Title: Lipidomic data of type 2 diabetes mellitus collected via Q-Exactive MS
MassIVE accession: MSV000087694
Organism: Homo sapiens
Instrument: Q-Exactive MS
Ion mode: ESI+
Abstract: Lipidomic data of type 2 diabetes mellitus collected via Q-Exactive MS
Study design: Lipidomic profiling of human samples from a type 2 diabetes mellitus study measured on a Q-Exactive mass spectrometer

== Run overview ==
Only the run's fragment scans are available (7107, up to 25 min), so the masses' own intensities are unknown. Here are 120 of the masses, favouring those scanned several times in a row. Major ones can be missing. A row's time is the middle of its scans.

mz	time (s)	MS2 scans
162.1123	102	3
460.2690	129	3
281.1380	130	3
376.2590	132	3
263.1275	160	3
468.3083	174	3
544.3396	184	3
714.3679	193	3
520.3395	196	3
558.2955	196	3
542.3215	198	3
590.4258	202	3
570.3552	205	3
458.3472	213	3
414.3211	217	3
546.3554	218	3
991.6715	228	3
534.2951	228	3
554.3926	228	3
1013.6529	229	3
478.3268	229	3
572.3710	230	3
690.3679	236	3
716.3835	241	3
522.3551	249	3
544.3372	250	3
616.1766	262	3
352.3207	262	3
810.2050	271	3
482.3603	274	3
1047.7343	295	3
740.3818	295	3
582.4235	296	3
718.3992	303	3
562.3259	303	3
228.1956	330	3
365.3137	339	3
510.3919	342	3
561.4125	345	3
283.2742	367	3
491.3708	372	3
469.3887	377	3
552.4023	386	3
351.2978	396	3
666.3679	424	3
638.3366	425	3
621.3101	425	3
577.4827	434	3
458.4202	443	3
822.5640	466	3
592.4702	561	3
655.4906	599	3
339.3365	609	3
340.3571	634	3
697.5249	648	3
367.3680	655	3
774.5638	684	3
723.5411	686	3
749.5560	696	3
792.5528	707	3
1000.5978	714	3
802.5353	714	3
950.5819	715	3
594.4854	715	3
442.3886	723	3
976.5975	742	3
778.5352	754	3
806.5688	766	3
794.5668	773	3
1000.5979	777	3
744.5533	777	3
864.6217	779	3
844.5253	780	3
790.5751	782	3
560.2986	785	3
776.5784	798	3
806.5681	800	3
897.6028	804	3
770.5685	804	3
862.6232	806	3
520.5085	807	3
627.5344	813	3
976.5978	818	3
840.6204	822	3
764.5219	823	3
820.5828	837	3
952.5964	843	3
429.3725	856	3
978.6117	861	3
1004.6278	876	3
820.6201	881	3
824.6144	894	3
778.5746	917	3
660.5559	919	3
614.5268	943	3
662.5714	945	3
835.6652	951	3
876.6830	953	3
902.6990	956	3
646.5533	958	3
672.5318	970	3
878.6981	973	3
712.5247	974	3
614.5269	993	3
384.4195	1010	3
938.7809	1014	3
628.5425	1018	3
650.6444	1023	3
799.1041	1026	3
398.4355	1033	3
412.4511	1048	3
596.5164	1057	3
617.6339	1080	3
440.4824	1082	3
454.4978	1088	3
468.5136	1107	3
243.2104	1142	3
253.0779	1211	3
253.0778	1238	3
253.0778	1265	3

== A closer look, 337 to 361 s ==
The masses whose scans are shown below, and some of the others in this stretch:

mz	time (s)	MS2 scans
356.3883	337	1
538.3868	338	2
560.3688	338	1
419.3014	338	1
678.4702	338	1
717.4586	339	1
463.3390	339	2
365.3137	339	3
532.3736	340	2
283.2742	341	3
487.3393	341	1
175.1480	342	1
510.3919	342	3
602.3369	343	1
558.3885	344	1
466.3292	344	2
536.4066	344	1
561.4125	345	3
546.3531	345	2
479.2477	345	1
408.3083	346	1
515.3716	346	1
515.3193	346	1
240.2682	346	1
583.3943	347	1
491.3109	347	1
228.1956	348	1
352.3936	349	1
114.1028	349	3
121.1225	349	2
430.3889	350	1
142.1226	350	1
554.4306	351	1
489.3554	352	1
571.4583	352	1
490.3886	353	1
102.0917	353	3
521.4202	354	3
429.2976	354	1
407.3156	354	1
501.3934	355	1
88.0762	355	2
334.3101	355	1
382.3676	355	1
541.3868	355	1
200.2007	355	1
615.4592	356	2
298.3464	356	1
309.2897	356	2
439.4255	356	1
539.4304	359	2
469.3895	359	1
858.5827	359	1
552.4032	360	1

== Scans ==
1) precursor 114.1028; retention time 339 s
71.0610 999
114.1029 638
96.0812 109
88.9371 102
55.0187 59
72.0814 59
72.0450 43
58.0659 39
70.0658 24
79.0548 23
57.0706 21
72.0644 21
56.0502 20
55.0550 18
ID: C5H12N3+; most likely C5H11N3 as [M+H]+. No structure assigned.
Peaks: 71.0610 = C3H7N2+ loss of C2H5N | 72.0814 = C4H10N+ loss of CH2N2 | 114.1029 = precursor

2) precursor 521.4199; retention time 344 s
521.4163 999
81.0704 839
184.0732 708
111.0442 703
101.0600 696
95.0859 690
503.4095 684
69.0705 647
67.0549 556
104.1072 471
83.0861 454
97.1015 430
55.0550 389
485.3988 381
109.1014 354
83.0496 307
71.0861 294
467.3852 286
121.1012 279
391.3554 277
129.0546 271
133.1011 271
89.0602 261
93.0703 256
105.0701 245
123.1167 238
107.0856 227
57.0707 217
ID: Small ions: 133.1011 C10H13+, 129.0546 C6H9O3+, 123.1167 C9H15+, 121.1012 C9H13+, 111.0442 C6H7O2+, 109.1014 C8H13+, 107.0856 C8H11+, 105.0701 C8H9+, 104.1072 C5H14NO+, 101.0600 C5H9O2+, 97.1015 C7H13+, 95.0859 C7H11+, 93.0703 C7H9+, 89.0602 C4H9O2+, 83.0861 C6H11+, 83.0496 C5H7O+, 81.0704 C6H9+, 71.0861 C5H11+, 69.0705 C5H9+, 67.0549 C5H7+. Commonly read as 104.1072 (choline), 89.0602 (polyethylene glycol unit), though other structures fit.

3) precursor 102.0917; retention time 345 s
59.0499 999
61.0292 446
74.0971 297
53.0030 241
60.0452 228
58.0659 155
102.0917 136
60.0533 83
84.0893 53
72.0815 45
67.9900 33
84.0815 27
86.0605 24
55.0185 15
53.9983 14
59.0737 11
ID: Tentative composition C5H12NO+.
Peaks: 58.0659 = C3H8N+ loss of C2H4O | 59.0499 = C3H7O+ loss of C2H5N | 60.0452 = C2H6NO+ loss of C3H6 | 72.0815 = C4H10N+ loss of CH2O | 74.0971 = C4H12N+ loss of CO | 102.0917 = precursor

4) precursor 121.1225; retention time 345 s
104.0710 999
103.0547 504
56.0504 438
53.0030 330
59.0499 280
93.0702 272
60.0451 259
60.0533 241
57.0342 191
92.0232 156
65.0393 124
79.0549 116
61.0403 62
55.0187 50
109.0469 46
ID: No confident match or formula.

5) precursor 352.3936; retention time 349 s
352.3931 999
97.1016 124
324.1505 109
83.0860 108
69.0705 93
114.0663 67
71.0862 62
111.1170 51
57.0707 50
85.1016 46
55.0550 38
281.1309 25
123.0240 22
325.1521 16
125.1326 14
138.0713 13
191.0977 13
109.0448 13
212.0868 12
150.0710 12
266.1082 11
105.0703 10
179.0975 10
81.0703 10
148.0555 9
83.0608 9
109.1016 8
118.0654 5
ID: Tentative composition C24H50N+.
Peaks: 55.0550 = C4H7+ | 57.0707 = C4H9+ | 69.0705 = C5H9+ | 71.0862 = C5H11+ | 81.0703 = C6H9+ | 83.0860 = C6H11+ | 85.1016 = C6H13+ | 97.1016 = C7H13+ | 109.1016 = C8H13+ | 111.1170 = C8H15+ | 125.1326 = C9H17+ | 352.3931 = precursor

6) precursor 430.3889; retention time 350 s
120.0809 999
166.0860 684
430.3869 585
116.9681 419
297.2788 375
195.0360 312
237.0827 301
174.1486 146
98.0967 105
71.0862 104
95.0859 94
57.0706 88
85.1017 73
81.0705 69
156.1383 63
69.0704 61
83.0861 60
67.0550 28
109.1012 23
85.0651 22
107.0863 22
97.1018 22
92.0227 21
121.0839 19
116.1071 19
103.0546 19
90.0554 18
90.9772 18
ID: Small ions: 156.1383 C9H18NO+, 120.0809 C8H10N+, 98.0967 C6H12N+, 95.0859 C7H11+, 85.1017 C6H13+, 83.0861 C6H11+, 81.0705 C6H9+, 71.0862 C5H11+, 69.0704 C5H9+, 57.0706 C4H9+. Commonly read as 120.0809 (phenylalanine immonium), though other structures fit.

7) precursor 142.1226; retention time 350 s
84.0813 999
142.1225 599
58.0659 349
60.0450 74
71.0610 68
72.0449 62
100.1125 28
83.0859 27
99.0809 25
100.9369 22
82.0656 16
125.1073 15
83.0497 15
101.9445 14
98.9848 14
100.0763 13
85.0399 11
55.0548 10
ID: C8H16NO+; most likely C8H15NO as [M+H]+. No structure assigned.
Peaks: 58.0659 = C3H8N+ loss of C5H8O | 60.0450 = C2H6NO+ loss of C6H10 | 72.0449 = C3H6NO+ loss of C5H10 | 84.0813 = C5H10N+ loss of C3H6O | 142.1225 = precursor

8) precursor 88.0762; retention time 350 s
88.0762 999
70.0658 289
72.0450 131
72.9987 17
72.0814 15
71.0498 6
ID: C4H10NO+; most likely C4H9NO as [M+H]+. No structure assigned.
Peaks: 70.0658 = C4H8N+ loss of H2O | 72.0450 = C3H6NO+ loss of CH4 | 88.0762 = precursor

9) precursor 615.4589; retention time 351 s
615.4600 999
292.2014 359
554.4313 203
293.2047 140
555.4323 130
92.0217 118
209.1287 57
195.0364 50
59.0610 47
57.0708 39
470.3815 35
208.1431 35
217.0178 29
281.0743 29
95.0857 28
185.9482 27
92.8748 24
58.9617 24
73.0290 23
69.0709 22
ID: Tentative composition C36H64NaO6+. This scan alone may not settle the call.
Peaks: 57.0708 = C4H9+ | 69.0709 = C5H9+ | 73.0290 = C3H5O2+ | 95.0857 = C7H11+ | 554.4313 = C34H59NaO4+• | 615.4600 = precursor

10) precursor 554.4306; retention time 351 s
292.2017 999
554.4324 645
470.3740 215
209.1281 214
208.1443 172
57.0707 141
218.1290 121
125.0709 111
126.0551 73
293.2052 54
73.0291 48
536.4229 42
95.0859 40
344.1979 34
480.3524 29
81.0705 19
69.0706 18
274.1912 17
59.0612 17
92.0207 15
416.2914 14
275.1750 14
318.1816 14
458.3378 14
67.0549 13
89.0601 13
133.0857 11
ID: Small ions: 126.0551 C6H8NO2+, 125.0709 C6H9N2O+.

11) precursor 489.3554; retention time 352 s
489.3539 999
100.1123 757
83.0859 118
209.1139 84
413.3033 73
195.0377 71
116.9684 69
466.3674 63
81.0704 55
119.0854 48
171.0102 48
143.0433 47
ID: Tentative composition C28H50NaO5+. Another ion of the same compound would help confirm this.

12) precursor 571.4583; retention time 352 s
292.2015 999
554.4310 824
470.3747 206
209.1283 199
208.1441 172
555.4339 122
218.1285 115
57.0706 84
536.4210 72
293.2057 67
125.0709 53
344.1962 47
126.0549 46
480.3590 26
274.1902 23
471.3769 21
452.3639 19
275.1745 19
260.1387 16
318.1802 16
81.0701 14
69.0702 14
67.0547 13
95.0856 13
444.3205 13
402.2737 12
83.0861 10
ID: Tentative composition C34H59N4O3+.

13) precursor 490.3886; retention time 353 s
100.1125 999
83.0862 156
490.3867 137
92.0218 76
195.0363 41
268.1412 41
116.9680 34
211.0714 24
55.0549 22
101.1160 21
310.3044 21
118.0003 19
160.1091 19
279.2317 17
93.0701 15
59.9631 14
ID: Composition C30H52NO4+; not identified further. Likely class: Steroids and steroid derivatives.
Peaks: 83.0862 = C6H11+ | 100.1125 = C6H14N+ | 490.3867 = precursor

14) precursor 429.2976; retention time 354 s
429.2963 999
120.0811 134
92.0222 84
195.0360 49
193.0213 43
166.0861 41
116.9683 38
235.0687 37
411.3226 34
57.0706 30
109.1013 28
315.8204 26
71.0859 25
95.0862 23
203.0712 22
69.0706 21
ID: Small ions: 120.0811 C8H10N+, 109.1013 C8H13+, 95.0862 C7H11+, 71.0859 C5H11+, 69.0706 C5H9+, 57.0706 C4H9+. Commonly read as 120.0811 (phenylalanine immonium), though other structures fit.

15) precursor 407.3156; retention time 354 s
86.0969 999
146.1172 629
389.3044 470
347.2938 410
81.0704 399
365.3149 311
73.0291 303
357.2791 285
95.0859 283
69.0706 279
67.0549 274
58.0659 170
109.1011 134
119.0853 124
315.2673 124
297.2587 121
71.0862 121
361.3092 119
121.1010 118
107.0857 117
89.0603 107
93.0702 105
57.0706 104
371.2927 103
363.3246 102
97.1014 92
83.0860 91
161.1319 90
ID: Small ions: 121.1010 C9H13+, 109.1011 C8H13+, 107.0857 C8H11+, 97.1014 C7H13+, 95.0859 C7H11+, 93.0702 C7H9+, 89.0603 C4H9O2+, 86.0969 C5H12N+, 83.0860 C6H11+, 81.0704 C6H9+, 73.0291 C3H5O2+, 71.0862 C5H11+, 69.0706 C5H9+, 67.0549 C5H7+. Commonly read as 86.0969 (leucine or isoleucine immonium), though other structures fit.

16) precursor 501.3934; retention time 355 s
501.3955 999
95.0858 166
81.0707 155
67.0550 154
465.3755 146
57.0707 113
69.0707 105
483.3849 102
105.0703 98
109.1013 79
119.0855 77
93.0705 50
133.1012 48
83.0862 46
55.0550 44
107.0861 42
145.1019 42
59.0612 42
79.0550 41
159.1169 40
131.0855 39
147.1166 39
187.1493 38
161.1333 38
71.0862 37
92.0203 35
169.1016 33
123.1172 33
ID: Composition C32H53O4+; not identified further.
Peaks: 55.0550 = C4H7+ | 57.0707 = C4H9+ | 67.0550 = C5H7+ | 69.0707 = C5H9+ | 71.0862 = C5H11+ | 79.0550 = C6H7+ | 81.0707 = C6H9+ | 83.0862 = C6H11+ | 93.0705 = C7H9+ | 95.0858 = C7H11+ | 105.0703 = C8H9+ | 107.0861 = C8H11+ | 109.1013 = C8H13+ | 119.0855 = C9H11+ | 123.1172 = C9H15+ | 131.0855 = C10H11+ | 133.1012 = C10H13+ | 145.1019 = C11H13+ | 147.1166 = C11H15+ | 159.1169 = C12H15+ | 161.1333 = C12H17+ | 169.1016 = C13H13+ | 187.1493 = C14H19+ | 465.3755 = C32H49O2+ loss of 2 H2O | 483.3849 = C32H51O3+ loss of H2O | 501.3955 = precursor

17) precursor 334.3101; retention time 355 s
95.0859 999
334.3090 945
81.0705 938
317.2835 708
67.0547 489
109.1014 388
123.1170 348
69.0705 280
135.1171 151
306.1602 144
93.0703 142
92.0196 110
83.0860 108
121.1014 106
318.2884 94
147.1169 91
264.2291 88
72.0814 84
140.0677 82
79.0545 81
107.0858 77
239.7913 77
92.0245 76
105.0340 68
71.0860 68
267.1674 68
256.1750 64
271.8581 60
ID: Mass differences fit NH3 to 317.2835. Small ions: 147.1169 C11H15+, 135.1171 C10H15+, 123.1170 C9H15+, 121.1014 C9H13+, 109.1014 C8H13+, 107.0858 C8H11+, 95.0859 C7H11+, 93.0703 C7H9+, 92.0245 C4H2N3+, 83.0860 C6H11+, 81.0705 C6H9+, 79.0545 C6H7+, 72.0814 C4H10N+, 71.0860 C5H11+, 69.0705 C5H9+, 67.0547 C5H7+.

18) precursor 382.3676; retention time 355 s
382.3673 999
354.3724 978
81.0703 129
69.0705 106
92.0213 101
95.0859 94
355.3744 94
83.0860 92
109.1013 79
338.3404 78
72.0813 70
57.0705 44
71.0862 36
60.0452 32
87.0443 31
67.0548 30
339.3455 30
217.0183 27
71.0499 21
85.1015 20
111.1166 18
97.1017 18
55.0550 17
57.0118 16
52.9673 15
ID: Composition C24H48NO2+; not identified further.

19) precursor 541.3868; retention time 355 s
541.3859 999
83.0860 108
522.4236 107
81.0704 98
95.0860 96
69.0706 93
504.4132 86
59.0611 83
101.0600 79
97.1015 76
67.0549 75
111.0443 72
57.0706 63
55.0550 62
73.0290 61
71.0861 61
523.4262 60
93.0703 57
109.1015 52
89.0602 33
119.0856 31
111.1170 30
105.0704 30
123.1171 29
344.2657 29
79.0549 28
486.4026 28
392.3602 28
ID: Small ions: 123.1171 C9H15+, 119.0856 C9H11+, 111.1170 C8H15+, 111.0443 C6H7O2+, 109.1015 C8H13+, 105.0704 C8H9+, 101.0600 C5H9O2+, 97.1015 C7H13+, 95.0860 C7H11+, 93.0703 C7H9+, 89.0602 C4H9O2+, 83.0860 C6H11+, 81.0704 C6H9+, 79.0549 C6H7+, 73.0290 C3H5O2+, 71.0861 C5H11+, 69.0706 C5H9+, 67.0549 C5H7+. Commonly read as 89.0602 (polyethylene glycol unit), though other structures fit.

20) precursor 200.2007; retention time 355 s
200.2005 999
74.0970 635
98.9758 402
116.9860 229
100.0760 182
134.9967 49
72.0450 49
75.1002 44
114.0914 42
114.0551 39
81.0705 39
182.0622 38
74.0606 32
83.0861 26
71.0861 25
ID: C12H26NO+; most likely C12H25NO as [M+H]+. No structure assigned.
Peaks: 72.0450 = C3H6NO+ | 74.0606 = C3H8NO+ | 74.0970 = C4H12N+ | 81.0705 = C6H9+ | 83.0861 = C6H11+ | 100.0760 = C5H10NO+ | 114.0914 = C6H12NO+ loss of C6H14 | 200.2005 = precursor

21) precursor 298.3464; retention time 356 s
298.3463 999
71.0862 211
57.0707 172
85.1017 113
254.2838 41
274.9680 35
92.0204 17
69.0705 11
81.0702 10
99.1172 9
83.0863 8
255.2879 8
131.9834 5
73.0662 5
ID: Composition C20H44N+; not identified further. Likely class: Organonitrogen compounds.
Peaks: 57.0707 = C4H9+ | 69.0705 = C5H9+ | 71.0862 = C5H11+ | 85.1017 = C6H13+ | 99.1172 = C7H15+ | 298.3463 = precursor

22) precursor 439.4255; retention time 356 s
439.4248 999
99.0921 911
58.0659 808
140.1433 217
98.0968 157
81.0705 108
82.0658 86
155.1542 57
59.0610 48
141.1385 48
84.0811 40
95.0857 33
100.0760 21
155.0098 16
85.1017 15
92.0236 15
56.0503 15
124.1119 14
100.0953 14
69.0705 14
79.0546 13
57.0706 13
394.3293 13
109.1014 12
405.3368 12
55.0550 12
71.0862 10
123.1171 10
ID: Tentative composition C27H55N2O2+.
Peaks: 58.0659 = C3H8N+ | 59.0610 = C2H7N2+ | 81.0705 = C6H9+ | 82.0658 = C5H8N+ | 84.0811 = C5H10N+ | 98.0968 = C6H12N+ | 99.0921 = C5H11N2+ | 140.1433 = C9H18N+ | 141.1385 = C8H17N2+ | 155.1542 = C9H19N2+ | 439.4248 = precursor

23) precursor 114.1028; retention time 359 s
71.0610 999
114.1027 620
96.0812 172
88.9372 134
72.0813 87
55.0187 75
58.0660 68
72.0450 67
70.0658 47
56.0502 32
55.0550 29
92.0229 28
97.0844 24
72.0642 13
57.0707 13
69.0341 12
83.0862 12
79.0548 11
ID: C5H12N3+; most likely C5H11N3 as [M+H]+. No structure assigned.
Peaks: 58.0660 = C3H8N+ loss of C2H4N2 | 70.0658 = C4H8N+ loss of CH4N2 | 71.0610 = C3H7N2+ loss of C2H5N | 72.0813 = C4H10N+ loss of CH2N2 | 114.1027 = precursor

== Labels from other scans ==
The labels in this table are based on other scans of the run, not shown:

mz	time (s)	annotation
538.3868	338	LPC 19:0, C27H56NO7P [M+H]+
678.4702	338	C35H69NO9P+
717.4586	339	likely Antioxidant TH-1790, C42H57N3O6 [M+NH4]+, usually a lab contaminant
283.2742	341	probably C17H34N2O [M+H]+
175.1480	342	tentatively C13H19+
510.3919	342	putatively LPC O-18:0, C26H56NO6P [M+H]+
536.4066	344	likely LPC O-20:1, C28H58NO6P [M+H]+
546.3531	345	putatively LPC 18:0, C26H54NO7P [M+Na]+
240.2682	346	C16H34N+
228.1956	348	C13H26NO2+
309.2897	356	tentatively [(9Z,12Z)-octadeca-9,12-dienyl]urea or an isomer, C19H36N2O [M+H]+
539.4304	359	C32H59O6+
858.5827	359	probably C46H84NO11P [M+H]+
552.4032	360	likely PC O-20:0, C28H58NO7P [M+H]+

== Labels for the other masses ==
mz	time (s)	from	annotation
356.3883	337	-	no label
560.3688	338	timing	probably [M+Na]+ of the molecule that gives 538.3868 (LPC 19:0)
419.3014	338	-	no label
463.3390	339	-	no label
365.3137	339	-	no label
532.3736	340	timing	probably [M+Na]+ of the molecule that gives 510.3919 (putatively LPC O-18:0)
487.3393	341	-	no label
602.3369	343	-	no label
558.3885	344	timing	probably [M+Na]+ of the molecule that gives 536.4066 (likely LPC O-20:1)
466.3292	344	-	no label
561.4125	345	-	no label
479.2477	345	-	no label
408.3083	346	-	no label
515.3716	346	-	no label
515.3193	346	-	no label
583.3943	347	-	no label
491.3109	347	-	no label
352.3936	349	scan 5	tentatively C24H50N+
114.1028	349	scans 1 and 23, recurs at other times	probably C5H11N3 [M+H]+ (perhaps background, or a peak's tail)
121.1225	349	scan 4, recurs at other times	no label (perhaps background, or a peak's tail)
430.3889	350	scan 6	no label
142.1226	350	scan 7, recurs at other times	probably C8H15NO [M+H]+ (perhaps background, or a peak's tail)
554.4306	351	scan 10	no label
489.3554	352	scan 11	tentatively C28H50NaO5+
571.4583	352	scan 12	tentatively C34H59N4O3+
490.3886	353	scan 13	C30H52NO4+
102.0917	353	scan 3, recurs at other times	tentatively C5H12NO+ (perhaps background, or a peak's tail)
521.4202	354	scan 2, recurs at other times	no label (perhaps background, or a peak's tail)
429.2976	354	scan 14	no label
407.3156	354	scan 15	no label
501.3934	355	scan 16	C32H53O4+
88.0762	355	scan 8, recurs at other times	probably C4H9NO [M+H]+ (perhaps background, or a peak's tail)
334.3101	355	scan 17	no label
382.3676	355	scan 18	probably C24H48NO2+
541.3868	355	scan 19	no label
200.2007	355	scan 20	probably C12H25NO [M+H]+
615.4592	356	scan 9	tentatively C36H64NaO6+
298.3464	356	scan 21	C20H44N+
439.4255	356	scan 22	tentatively C27H55N2O2+
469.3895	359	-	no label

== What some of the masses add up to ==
- At 338 s, 2 masses probably come from one molecule, LPC 19:0 (C27H56NO7P): 538.3868 [M+H]+ and 560.3688 [M+Na]+.
- At 342 s, 2 masses probably come from one molecule, putatively LPC O-18:0 (C26H56NO6P): 510.3919 [M+H]+ and 532.3736 [M+Na]+.
- At 344 s, 2 masses probably come from one molecule, likely LPC O-20:1 (C28H58NO6P): 536.4066 [M+H]+ and 558.3885 [M+Na]+.